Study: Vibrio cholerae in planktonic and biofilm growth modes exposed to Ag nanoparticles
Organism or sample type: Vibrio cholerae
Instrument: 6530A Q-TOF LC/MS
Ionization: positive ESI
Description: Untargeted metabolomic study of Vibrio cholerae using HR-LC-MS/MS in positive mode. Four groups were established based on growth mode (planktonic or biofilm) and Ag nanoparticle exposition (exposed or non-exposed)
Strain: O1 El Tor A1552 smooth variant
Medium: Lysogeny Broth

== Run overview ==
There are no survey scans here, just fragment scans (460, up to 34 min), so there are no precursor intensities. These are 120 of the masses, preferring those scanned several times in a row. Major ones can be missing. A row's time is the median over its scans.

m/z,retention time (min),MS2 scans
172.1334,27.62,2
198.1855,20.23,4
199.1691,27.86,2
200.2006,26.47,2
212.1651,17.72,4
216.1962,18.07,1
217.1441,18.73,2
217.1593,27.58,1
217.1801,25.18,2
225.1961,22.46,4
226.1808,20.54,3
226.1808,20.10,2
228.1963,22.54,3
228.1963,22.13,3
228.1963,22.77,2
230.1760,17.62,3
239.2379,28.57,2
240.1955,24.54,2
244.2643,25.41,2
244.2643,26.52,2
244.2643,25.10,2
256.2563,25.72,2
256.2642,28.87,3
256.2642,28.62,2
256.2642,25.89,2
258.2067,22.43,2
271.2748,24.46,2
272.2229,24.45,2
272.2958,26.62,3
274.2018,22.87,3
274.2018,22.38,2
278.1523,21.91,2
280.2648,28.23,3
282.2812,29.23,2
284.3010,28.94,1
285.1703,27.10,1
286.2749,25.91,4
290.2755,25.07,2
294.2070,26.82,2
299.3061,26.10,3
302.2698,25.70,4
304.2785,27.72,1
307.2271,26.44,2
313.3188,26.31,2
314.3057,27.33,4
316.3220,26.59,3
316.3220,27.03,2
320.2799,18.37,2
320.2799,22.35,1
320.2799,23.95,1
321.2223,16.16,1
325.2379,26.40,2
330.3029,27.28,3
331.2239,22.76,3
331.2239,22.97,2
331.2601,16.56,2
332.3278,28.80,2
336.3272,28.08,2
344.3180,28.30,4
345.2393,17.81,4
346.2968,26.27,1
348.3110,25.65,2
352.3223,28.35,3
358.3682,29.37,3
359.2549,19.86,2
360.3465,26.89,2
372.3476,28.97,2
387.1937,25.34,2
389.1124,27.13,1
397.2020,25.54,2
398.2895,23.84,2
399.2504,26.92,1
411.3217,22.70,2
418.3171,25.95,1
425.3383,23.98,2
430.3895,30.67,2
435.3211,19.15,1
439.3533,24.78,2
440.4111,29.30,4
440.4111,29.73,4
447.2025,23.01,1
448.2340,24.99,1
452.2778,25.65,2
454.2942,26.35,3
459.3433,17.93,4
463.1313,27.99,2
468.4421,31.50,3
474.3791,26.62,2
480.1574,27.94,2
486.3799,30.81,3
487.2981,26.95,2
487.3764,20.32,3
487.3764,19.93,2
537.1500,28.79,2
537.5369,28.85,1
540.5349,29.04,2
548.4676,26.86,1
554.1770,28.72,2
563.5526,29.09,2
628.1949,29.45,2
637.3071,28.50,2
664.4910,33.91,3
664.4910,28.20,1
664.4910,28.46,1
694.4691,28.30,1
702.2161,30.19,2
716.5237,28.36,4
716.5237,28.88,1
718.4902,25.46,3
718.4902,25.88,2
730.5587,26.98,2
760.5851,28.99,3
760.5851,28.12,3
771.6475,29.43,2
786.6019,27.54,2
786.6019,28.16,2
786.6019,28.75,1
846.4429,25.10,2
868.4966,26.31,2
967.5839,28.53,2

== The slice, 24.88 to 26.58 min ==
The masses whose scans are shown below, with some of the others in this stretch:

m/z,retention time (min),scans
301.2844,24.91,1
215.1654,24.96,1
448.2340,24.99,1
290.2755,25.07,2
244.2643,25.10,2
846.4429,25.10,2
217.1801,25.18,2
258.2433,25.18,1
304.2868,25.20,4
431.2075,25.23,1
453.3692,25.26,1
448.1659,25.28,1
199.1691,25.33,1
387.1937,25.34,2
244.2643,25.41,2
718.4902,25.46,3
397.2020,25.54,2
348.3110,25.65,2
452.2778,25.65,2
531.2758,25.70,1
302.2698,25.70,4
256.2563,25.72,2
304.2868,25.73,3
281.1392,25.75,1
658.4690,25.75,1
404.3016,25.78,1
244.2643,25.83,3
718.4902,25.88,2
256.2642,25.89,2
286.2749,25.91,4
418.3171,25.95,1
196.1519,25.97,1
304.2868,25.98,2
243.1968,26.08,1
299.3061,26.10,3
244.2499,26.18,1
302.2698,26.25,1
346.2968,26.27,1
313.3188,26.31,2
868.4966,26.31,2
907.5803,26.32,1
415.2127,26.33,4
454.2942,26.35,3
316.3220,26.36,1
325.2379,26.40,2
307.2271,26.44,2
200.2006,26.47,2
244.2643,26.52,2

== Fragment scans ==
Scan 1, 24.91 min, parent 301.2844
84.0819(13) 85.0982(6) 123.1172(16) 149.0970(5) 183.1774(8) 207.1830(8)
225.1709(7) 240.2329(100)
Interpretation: Tentative composition C17H37N2O2+. Estimated probability 0.63.
Fragment ions: 123.1172 = C9H15+; 240.2329 = C15H30NO+

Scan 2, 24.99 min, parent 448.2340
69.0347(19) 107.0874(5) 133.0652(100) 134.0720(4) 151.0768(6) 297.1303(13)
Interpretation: Ion C24H34NO7+, likely [M+NH4]+ of C24H30O7; structure open. Estimated probability 0.95.
Fragment ions: 133.0652 = C9H9O+; 297.1303 = C15H21O6+

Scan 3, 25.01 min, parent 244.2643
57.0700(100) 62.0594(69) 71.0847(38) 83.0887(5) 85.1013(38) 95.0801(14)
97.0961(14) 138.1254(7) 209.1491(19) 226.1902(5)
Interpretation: Ion C15H34NO+, likely [M+H]+ of C15H33NO; structure open. Estimated probability 0.97.
Candidates for C15H33NO [M+H]+, with the chance of each: 2-(tridecan-2-ylamino)ethanol, CCCCCCCCCCCC(C)NCCO 0.15; other 0.85
Fragment ions: 57.0700 = C4H9+; 62.0594 = C2H8NO+; 71.0847 = C5H11+; 85.1013 = C6H13+

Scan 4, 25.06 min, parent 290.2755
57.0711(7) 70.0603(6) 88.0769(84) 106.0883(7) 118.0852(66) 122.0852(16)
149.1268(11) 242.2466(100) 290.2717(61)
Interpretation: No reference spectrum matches. No formula scored well.

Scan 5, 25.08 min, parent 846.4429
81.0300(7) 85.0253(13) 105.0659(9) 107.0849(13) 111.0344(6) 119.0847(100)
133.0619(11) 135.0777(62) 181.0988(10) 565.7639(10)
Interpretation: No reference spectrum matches. No formula scored well. Low-mass fragments fit 119.0847 C9H11+, 107.0849 C8H11+.

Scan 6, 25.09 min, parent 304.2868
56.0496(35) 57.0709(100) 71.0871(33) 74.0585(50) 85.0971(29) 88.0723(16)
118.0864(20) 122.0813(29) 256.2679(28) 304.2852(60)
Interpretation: Ion C17H38NO3+, likely [M+H]+ of C17H37NO3; structure open. Estimated probability 0.83. Class: Organonitrogen compounds.
Candidates for C17H37NO3 [M+H]+, with the chance of each: N,N-bis(2-hydroxyethyl)tridecan-1-amine oxide, CCCCCCCCCCCCC[N+]([O-])(CCO)CCO 0.49; other 0.51
Fragment ions: 56.0496 = C3H6N+; 57.0709 = C4H9+; 118.0864 = C5H12NO2+; 122.0813 = C4H12NO3+; 304.2852 = C17H38NO3+ (precursor)

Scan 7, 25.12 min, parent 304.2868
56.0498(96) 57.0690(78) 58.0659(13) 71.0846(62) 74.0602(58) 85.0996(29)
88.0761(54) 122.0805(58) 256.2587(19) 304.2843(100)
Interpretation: Ion C17H38NO3+, likely [M+H]+ of C17H37NO3; structure open. Estimated probability 0.83. Class: Organonitrogen compounds.
Candidates for C17H37NO3 [M+H]+, with the chance of each: N,N-bis(2-hydroxyethyl)tridecan-1-amine oxide, CCCCCCCCCCCCC[N+]([O-])(CCO)CCO 0.49; other 0.51
Fragment ions: 56.0498 = C3H6N+; 57.0690 = C4H9+; 58.0659 = C3H8N+; 71.0846 = C5H11+; 74.0602 = C3H8NO+; 88.0761 = C4H10NO+; 122.0805 = C4H12NO3+; 304.2843 = C17H38NO3+ (precursor)

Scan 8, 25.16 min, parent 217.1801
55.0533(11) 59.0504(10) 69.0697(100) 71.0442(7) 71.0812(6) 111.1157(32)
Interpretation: Ion C12H25O3+, likely [M+H]+ of C12H24O3; structure open. Estimated probability 0.94.
Candidates for C12H24O3 [M+H]+, with the chance of each: CC(C)C(=O)OCC(C)(C)C(O)C(C)C 0.28; (1-hydroxy-2,2,4-trimethylpentan-3-yl) 2-methylpropanoate, CC(C)C(=O)OC(C(C)C)C(C)(C)CO 0.07; 3-hydroxy-2,4,4-trimethylpentyl 2-methylpropanoate, CC(C)C(=O)OCC(C)C(O)C(C)(C)C 0.03; CC(C)C(=O)OC(C(C)CO)C(C)(C)C 0.03; other 0.59
Fragment ions: 55.0533 = C4H7+; 69.0697 = C5H9+; 111.1157 = C8H15+

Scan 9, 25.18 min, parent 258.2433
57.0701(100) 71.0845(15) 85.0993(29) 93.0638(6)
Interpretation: The ion is C15H32NO2+. Estimated probability 0.99.
Fragment ions: 57.0701 = C4H9+; 71.0845 = C5H11+

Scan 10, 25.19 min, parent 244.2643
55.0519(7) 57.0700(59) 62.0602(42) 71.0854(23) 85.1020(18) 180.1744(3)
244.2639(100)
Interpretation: Ion C15H34NO+, likely [M+H]+ of C15H33NO; structure open. Estimated probability 0.99.
Candidates for C15H33NO [M+H]+, with the chance of each: 2-(tridecan-2-ylamino)ethanol, CCCCCCCCCCCC(C)NCCO 0.16; other 0.84
Fragment ions: 57.0700 = C4H9+; 62.0602 = C2H8NO+; 71.0854 = C5H11+; 85.1020 = C6H13+; 244.2639 = C15H34NO+ (precursor)

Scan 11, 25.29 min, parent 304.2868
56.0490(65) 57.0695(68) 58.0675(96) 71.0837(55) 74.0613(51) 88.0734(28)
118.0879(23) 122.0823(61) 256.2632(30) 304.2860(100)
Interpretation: The ion is C17H38NO3+. This scan alone may not settle the call.

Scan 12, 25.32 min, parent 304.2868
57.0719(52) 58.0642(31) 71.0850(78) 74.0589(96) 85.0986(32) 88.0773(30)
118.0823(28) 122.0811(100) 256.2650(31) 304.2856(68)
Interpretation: [M+H]+ of C17H37NO3; a weak lead is N,N-bis(2-hydroxyethyl)tridecan-1-amine oxide, CCCCCCCCCCCCC[N+]([O-])(CCO)CCO or something close to it. Estimated probability 0.51.
Fragment ions: 58.0642 = C3H8N+; 71.0850 = C5H11+; 74.0589 = C3H8NO+; 122.0811 = C4H12NO3+; 304.2856 = C17H38NO3+ (precursor)

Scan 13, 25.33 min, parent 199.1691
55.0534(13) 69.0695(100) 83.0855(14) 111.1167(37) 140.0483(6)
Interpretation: The ion is C12H23O2+. Estimated probability 1.00.
Fragment ions: 55.0534 = C4H7+; 69.0695 = C5H9+; 83.0855 = C6H11+; 111.1167 = C8H15+

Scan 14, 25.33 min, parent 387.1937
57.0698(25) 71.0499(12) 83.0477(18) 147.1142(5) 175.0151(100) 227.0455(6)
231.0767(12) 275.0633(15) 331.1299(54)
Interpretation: Tentative composition C21H27N2O5+. Estimated probability 0.75.
Fragment ions: 57.0698 = C4H9+; 71.0499 = C4H7O+; 83.0477 = C5H7O+; 227.0455 = C12H7N2O3+; 231.0767 = C12H11N2O3+; 331.1299 = C17H19N2O5+

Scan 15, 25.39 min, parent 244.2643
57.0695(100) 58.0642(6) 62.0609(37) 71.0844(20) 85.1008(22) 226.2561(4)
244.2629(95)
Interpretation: Ion C15H34NO+, likely [M+H]+ of C15H33NO; structure open. Estimated probability 0.98.
Candidates for C15H33NO [M+H]+, with the chance of each: 2-(tridecan-2-ylamino)ethanol, CCCCCCCCCCCC(C)NCCO 0.16; other 0.84
Fragment ions: 57.0695 = C4H9+; 58.0642 = C3H8N+; 62.0609 = C2H8NO+; 71.0844 = C5H11+; 85.1008 = C6H13+; 244.2629 = C15H34NO+ (precursor)

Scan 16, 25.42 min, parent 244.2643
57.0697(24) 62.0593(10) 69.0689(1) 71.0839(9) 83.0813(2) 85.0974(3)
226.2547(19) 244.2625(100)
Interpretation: Tentative composition C15H34NO+. The call may need more than this one scan. Estimated probability 0.53.
Fragment ions: 57.0697 = C4H9+; 62.0593 = C2H8NO+; 69.0689 = C5H9+; 244.2625 = C15H34NO+ (precursor)

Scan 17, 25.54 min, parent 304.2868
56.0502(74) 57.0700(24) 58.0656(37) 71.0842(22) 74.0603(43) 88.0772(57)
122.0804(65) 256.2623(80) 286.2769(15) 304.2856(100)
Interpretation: The ion is C17H38NO3+. Estimated probability 0.98. Class: Organonitrogen compounds.
Candidates for C17H37NO3 [M+H]+, with the chance of each: N,N-bis(2-hydroxyethyl)tridecan-1-amine oxide, CCCCCCCCCCCCC[N+]([O-])(CCO)CCO 0.52; other 0.48
Fragment ions: 56.0502 = C3H6N+; 57.0700 = C4H9+; 58.0656 = C3H8N+; 71.0842 = C5H11+; 74.0603 = C3H8NO+; 122.0804 = C4H12NO3+; 256.2623 = C16H34NO+; 304.2856 = C17H38NO3+ (precursor)

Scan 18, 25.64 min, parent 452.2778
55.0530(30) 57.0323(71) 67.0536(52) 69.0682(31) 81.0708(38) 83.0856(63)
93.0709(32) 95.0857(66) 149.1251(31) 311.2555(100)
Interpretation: Level 3: LPE 16:1 | C21H42NO7P | [M+H]+.
Fragment ions: 55.0530 = C4H7+; 57.0323 = C3H5O+; 67.0536 = C5H7+; 81.0708 = C6H9+; 83.0856 = C6H11+; 95.0857 = C7H11+; 311.2555 = C19H35O3+

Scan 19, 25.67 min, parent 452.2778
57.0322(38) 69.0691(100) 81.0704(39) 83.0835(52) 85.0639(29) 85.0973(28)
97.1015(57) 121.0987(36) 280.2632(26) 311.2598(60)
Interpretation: Fragments are those of a lysophosphatidylethanolamine. Mass fits LPE 16:1, C21H42NO7P, as [M+H]+.
Fragment ions: 57.0322 = C3H5O+; 69.0691 = C5H9+; 81.0704 = C6H9+; 85.0639 = C5H9O+; 97.1015 = C7H13+; 280.2632 = C18H34NO+

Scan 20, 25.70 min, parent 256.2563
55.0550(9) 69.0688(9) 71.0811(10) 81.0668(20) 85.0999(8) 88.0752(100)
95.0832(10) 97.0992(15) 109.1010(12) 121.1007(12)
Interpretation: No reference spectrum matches. No formula scored well. Low-mass fragments fit 55.0550 C4H7+.

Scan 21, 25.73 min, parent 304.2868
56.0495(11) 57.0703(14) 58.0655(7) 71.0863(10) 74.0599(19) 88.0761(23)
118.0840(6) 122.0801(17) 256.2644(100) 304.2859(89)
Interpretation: The ion is C17H38NO3+. Estimated probability 0.98. Class: Organonitrogen compounds.
Candidates for C17H37NO3 [M+H]+, with the chance of each: N,N-bis(2-hydroxyethyl)tridecan-1-amine oxide, CCCCCCCCCCCCC[N+]([O-])(CCO)CCO 0.52; other 0.48
Fragment ions: 56.0495 = C3H6N+; 57.0703 = C4H9+; 58.0655 = C3H8N+; 71.0863 = C5H11+; 74.0599 = C3H8NO+; 88.0761 = C4H10NO+; 122.0801 = C4H12NO3+; 256.2644 = C16H34NO+; 304.2859 = C17H38NO3+ (precursor)

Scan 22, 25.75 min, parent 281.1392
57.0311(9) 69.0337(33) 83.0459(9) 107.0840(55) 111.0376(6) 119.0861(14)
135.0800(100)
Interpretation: The ion is C15H21O5+. Estimated probability 1.00.
Candidates for C15H22O6 [M+H-H2O]+, with the chance of each: Cc1ccc(C2OC(CO)C(O)C(C(O)CO)O2)cc1C 0.27; Cc1ccc(C2OCC(O)C(C(O)C(O)CO)O2)cc1C 0.09; Cc1ccc(C2OCC(O)C(C(O)C(O)CO)O2)c(C)c1 0.07; other 0.57
Fragment ions: 69.0337 = C4H5O+; 119.0861 = C9H11+; 135.0800 = C9H11O+

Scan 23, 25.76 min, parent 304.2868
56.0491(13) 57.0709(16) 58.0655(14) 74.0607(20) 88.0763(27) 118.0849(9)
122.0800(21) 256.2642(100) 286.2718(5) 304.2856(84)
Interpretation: The ion is C17H38NO3+. Estimated probability 0.98. Class: Organonitrogen compounds.
Candidates for C17H37NO3 [M+H]+, with the chance of each: N,N-bis(2-hydroxyethyl)tridecan-1-amine oxide, CCCCCCCCCCCCC[N+]([O-])(CCO)CCO 0.52; other 0.48
Fragment ions: 56.0491 = C3H6N+; 57.0709 = C4H9+; 58.0655 = C3H8N+; 74.0607 = C3H8NO+; 88.0763 = C4H10NO+; 118.0849 = C5H12NO2+; 122.0800 = C4H12NO3+; 256.2642 = C16H34NO+; 286.2718 = C17H36NO2+; 304.2856 = C17H38NO3+ (precursor)

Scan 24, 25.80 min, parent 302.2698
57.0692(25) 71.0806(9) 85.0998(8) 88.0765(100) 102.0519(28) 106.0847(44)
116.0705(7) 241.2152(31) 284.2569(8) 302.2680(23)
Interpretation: Level 3: related to the [M+H]+ ion of Lauryl diethanolamide, CCCCCCCCCCCC(=O)N(CCO)CCO, with +CH2 (+14.0157 Da). Likely C17H35NO3, observed as [M+H]+. Probably one more CH2 (methylated form or homolog); the site is not known. The formula is firmer than the structure.
Fragment ions: 57.0692 = C4H9+; 85.0998 = C6H13+; 88.0765 = C4H10NO+; 106.0847 = C4H12NO2+; 241.2152 = C15H29O2+; 284.2569 = C17H34NO2+; 302.2680 = C17H36NO3+ (precursor)

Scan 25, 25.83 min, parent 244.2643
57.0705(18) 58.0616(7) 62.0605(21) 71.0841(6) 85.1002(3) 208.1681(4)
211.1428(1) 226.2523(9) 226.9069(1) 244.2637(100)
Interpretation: Ion C15H34NO+, likely [M+H]+ of C15H33NO; structure open. Estimated probability 0.95.
Candidates for C15H33NO [M+H]+, with the chance of each: 2-(tridecan-2-ylamino)ethanol, CCCCCCCCCCCC(C)NCCO 0.15; other 0.85
Fragment ions: 57.0705 = C4H9+; 62.0605 = C2H8NO+; 85.1002 = C6H13+; 226.2523 = C15H32N+; 244.2637 = C15H34NO+ (precursor)

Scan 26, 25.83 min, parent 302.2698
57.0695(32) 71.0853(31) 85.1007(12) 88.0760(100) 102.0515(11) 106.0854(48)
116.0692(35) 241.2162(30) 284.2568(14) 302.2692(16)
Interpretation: Level 3: related to the [M+H]+ ion of Lauryl diethanolamide, CCCCCCCCCCCC(=O)N(CCO)CCO, with +CH2 (+14.0157 Da). Ion C17H36NO3+, neutral C17H35NO3. The scaffold is a hypothesis.
Fragment ions: 57.0695 = C4H9+; 71.0853 = C5H11+; 85.1007 = C6H13+; 88.0760 = C4H10NO+; 106.0854 = C4H12NO2+; 241.2162 = C15H29O2+; 284.2568 = C17H34NO2+; 302.2692 = C17H36NO3+ (precursor)

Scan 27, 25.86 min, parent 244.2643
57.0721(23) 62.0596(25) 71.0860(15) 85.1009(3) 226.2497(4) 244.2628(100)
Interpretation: Ion C15H34NO+, likely [M+H]+ of C15H33NO; structure open. Estimated probability 0.99.
Candidates for C15H33NO [M+H]+, with the chance of each: 2-(tridecan-2-ylamino)ethanol, CCCCCCCCCCCC(C)NCCO 0.16; other 0.84
Fragment ions: 62.0596 = C2H8NO+; 71.0860 = C5H11+; 85.1009 = C6H13+; 244.2628 = C15H34NO+ (precursor)

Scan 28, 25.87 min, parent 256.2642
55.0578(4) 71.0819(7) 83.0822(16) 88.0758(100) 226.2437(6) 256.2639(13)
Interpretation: Ion C16H34NO+, likely [M+H]+ of C16H33NO; structure open. Estimated probability 0.99.
Fragment ions: 88.0758 = C4H10NO+; 256.2639 = C16H34NO+ (precursor)

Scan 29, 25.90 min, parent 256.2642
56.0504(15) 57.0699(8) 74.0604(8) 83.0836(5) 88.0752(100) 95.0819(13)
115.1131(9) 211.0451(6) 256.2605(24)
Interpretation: [M+H]+ of C16H33NO; probably Palmitamide, CCCCCCCCCCCCCCCC(N)=O or a near isomer. Estimated probability 0.71.
Fragment ions: 56.0504 = C3H6N+; 57.0699 = C4H9+; 74.0604 = C3H8NO+; 88.0752 = C4H10NO+; 256.2605 = C16H34NO+ (precursor)

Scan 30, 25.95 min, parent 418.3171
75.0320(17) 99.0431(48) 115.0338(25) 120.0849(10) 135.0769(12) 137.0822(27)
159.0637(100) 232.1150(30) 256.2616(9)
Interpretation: Tentative composition C22H44NO6+. Estimated probability 0.51.
Fragment ions: 99.0431 = C5H7O2+; 137.0822 = C8H11NO+•; 159.0637 = C7H11O4+; 256.2616 = C16H34NO+

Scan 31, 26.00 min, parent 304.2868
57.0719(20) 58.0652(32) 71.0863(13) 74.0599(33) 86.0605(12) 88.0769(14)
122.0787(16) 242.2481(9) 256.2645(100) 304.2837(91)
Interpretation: The ion is C17H38NO3+. Estimated probability 0.98. Class: Organonitrogen compounds.
Candidates for C17H37NO3 [M+H]+, with the chance of each: N,N-bis(2-hydroxyethyl)tridecan-1-amine oxide, CCCCCCCCCCCCC[N+]([O-])(CCO)CCO 0.52; other 0.48
Fragment ions: 58.0652 = C3H8N+; 71.0863 = C5H11+; 74.0599 = C3H8NO+; 86.0605 = C4H8NO+; 242.2481 = C15H32NO+; 256.2645 = C16H34NO+; 304.2837 = C17H38NO3+ (precursor)

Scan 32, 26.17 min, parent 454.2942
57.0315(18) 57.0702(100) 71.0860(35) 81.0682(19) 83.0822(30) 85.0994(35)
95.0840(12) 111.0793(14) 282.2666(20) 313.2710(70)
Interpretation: LPE 16:0, C21H44NO7P, [M+H]+; lysophosphatidylethanolamine by its class-specific fragments.
Fragment ions: 57.0702 = C4H9+; 71.0860 = C5H11+; 111.0793 = C7H11O+; 313.2710 = C19H37O3+

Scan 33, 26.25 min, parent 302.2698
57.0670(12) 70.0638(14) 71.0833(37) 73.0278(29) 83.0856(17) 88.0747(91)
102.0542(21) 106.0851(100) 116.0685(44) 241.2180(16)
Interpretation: Ion C17H36NO3+, likely [M+H]+ of C17H35NO3; structure open. Estimated probability 0.93. Class: Fatty Acyls.
Candidates for C17H35NO3 [M+H]+, with the chance of each: N,N-bis(2-hydroxyethyl)tridecanamide, CCCCCCCCCCCCC(=O)N(CCO)CCO 0.16; other 0.84
Fragment ions: 70.0638 = C4H8N+; 73.0278 = C3H5O2+; 83.0856 = C6H11+; 88.0747 = C4H10NO+; 102.0542 = C4H8NO2+; 106.0851 = C4H12NO2+

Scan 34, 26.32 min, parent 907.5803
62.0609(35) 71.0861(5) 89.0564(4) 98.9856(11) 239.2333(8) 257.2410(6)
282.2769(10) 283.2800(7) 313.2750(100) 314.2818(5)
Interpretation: Appears at about the same time as scan 32, and together they fit one molecule, C21H44NO7P, as [M+H]+ there and [2M+H]+ here. So this ion is probably C42H89N2O14P2+.
Fragment ions: 62.0609 = C2H8NO+; 71.0861 = C5H11+; 282.2769 = C18H36NO+; 314.2818 = C22H36N+

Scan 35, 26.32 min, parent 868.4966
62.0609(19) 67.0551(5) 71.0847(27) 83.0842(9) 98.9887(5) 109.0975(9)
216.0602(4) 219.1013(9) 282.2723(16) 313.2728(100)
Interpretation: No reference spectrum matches. No formula scored well. Low-mass fragments fit 83.0842 C6H11+, 71.0847 C5H11+, 67.0551 C5H7+, 62.0609 C2H8NO+.

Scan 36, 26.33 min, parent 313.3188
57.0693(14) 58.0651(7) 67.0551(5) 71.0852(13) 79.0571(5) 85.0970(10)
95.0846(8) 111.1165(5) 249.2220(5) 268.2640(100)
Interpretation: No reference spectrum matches. No formula scored well. Low-mass fragments fit 111.1165 C8H15+, 71.0852 C5H11+, 58.0651 C3H8N+, 57.0693 C4H9+.

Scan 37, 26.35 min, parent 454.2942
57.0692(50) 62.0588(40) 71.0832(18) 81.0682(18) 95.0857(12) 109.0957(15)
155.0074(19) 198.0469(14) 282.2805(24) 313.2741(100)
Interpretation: lysophosphatidylethanolamine; LPE 16:0; C21H44NO7P; [M+H]+.
Fragment ions: 57.0692 = C4H9+; 62.0588 = C2H8NO+; 95.0857 = C7H11+; 313.2741 = C19H37O3+

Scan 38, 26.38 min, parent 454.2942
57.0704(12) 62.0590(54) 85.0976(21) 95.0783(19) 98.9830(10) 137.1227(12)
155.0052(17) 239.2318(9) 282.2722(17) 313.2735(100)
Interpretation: Fragments are those of a lysophosphatidylethanolamine. Mass fits LPE 16:0, C21H44NO7P, as [M+H]+.
Fragment ions: 57.0704 = C4H9+; 62.0590 = C2H8NO+; 98.9830 = H4O4P+; 313.2735 = C19H37O3+

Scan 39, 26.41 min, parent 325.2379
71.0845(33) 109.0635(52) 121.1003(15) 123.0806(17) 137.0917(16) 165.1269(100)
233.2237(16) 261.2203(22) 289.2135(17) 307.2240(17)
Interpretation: Ion C19H33O4+, likely [M+H]+ of C19H32O4; structure open. Estimated probability 0.78.
Fragment ions: 71.0845 = C5H11+; 109.0635 = C7H9O+; 121.1003 = C9H13+; 123.0806 = C8H11O+; 165.1269 = C11H17O+; 261.2203 = C18H29O+; 289.2135 = C19H29O2+; 307.2240 = C19H31O3+

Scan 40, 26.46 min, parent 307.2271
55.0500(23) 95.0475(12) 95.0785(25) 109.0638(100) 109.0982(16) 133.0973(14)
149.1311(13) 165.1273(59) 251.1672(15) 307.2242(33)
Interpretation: Comes out with scan 39, and the two masses fit one molecule, C19H32O4, as [M+H]+ there and [M+H-H2O]+ here. The ion is then C19H31O3+.
Fragment ions: 109.0638 = C7H9O+; 149.1311 = C11H17+; 165.1273 = C11H17O+; 307.2242 = C19H31O3+ (precursor)

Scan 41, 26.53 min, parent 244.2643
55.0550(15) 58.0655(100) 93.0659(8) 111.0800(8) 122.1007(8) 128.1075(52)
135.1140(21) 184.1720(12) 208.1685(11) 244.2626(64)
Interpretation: Ion C15H34NO+, likely [M+H]+ of C15H33NO; structure open. Estimated probability 0.92.
Candidates for C15H33NO [M+H]+, with the chance of each: laurixamine, CCCCCCCCCCCCOCCCN 0.36; other 0.64
Fragment ions: 55.0550 = C4H7+; 58.0655 = C3H8N+; 244.2626 = C15H34NO+ (precursor)

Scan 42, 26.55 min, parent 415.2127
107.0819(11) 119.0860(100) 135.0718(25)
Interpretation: Tentative composition C24H31O6+. Estimated probability 0.61.
Candidates for C24H30O6 [M+H]+, with the chance of each: Dimethyldibenzylidene sorbitol, Cc1ccc(C2OC3COC(c4ccc(C)c(C)c4)OC3C(C(O)CO)O2)cc1C 0.42; CCc1ccc(C2OC3COC(c4ccc(CC)cc4)OC3C(C(O)CO)O2)cc1 0.03; other 0.55
Fragment ions: 119.0860 = C9H11+

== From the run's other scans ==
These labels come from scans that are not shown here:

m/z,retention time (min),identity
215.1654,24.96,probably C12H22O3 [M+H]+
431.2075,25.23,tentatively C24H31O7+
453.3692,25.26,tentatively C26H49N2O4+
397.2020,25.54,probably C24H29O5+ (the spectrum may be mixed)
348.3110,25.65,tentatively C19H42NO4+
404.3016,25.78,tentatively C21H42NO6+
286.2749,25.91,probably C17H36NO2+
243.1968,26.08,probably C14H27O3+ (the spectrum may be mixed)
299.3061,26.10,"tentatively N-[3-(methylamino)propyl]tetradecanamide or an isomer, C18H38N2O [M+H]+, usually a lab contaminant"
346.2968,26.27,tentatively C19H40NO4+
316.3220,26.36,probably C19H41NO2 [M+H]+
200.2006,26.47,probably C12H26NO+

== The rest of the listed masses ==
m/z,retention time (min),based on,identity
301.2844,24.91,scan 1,tentatively C17H37N2O2+
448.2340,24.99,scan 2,probably C24H30O7 [M+NH4]+
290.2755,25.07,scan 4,unknown
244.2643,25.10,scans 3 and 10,probably C15H33NO [M+H]+
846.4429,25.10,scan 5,unknown
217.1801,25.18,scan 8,probably C12H24O3 [M+H]+
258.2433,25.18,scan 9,C15H32NO2+
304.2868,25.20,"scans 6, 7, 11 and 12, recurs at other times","tentatively N,N-bis(2-hydroxyethyl)tridecan-1-amine oxide or an isomer, C17H37NO3 [M+H]+, usually a lab contaminant (perhaps background, or a peak's tail)"
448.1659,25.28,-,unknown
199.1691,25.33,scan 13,C12H23O2+
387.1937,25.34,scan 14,tentatively C21H27N2O5+
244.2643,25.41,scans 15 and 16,probably C15H33NO [M+H]+
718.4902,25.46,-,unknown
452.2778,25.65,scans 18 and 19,"LPE 16:1, C21H42NO7P [M+H]+"
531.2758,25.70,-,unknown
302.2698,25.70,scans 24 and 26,probably C17H35NO3 [M+H]+
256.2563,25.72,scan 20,unknown
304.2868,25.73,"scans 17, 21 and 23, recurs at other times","C17H38NO3+ (perhaps background, or a peak's tail)"
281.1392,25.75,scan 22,C15H21O5+
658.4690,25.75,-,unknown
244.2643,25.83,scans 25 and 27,probably C15H33NO [M+H]+
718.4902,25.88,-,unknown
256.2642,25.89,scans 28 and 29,"likely Palmitamide or an isomer, C16H33NO [M+H]+, usually a lab contaminant"
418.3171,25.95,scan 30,tentatively C22H44NO6+
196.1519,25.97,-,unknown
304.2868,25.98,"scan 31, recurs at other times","C17H38NO3+ (perhaps background, or a peak's tail)"
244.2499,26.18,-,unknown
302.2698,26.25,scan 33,probably C17H35NO3 [M+H]+
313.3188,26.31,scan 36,unknown
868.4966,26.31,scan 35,unknown
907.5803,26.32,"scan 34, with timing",probably [2M+H]+ of the molecule that gives 454.2942 (LPE 16:0)
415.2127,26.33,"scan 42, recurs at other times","tentatively C24H31O6+ (perhaps background, or a peak's tail)"
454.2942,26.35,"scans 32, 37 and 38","LPE 16:0, C21H44NO7P [M+H]+"
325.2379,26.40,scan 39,probably C19H32O4 [M+H]+
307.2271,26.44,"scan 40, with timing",probably [M+H-H2O]+ of the molecule that gives 325.2379 (C19H32O4)
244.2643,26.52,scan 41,probably C15H33NO [M+H]+

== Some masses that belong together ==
- At 26.35 min, 2 masses probably come from one molecule, LPE 16:0 (C21H44NO7P): 454.2942 [M+H]+ and 907.5803 [2M+H]+.
- At 26.40 min, 2 masses probably come from one molecule, C19H32O4: 325.2379 [M+H]+ and 307.2271 [M+H-H2O]+.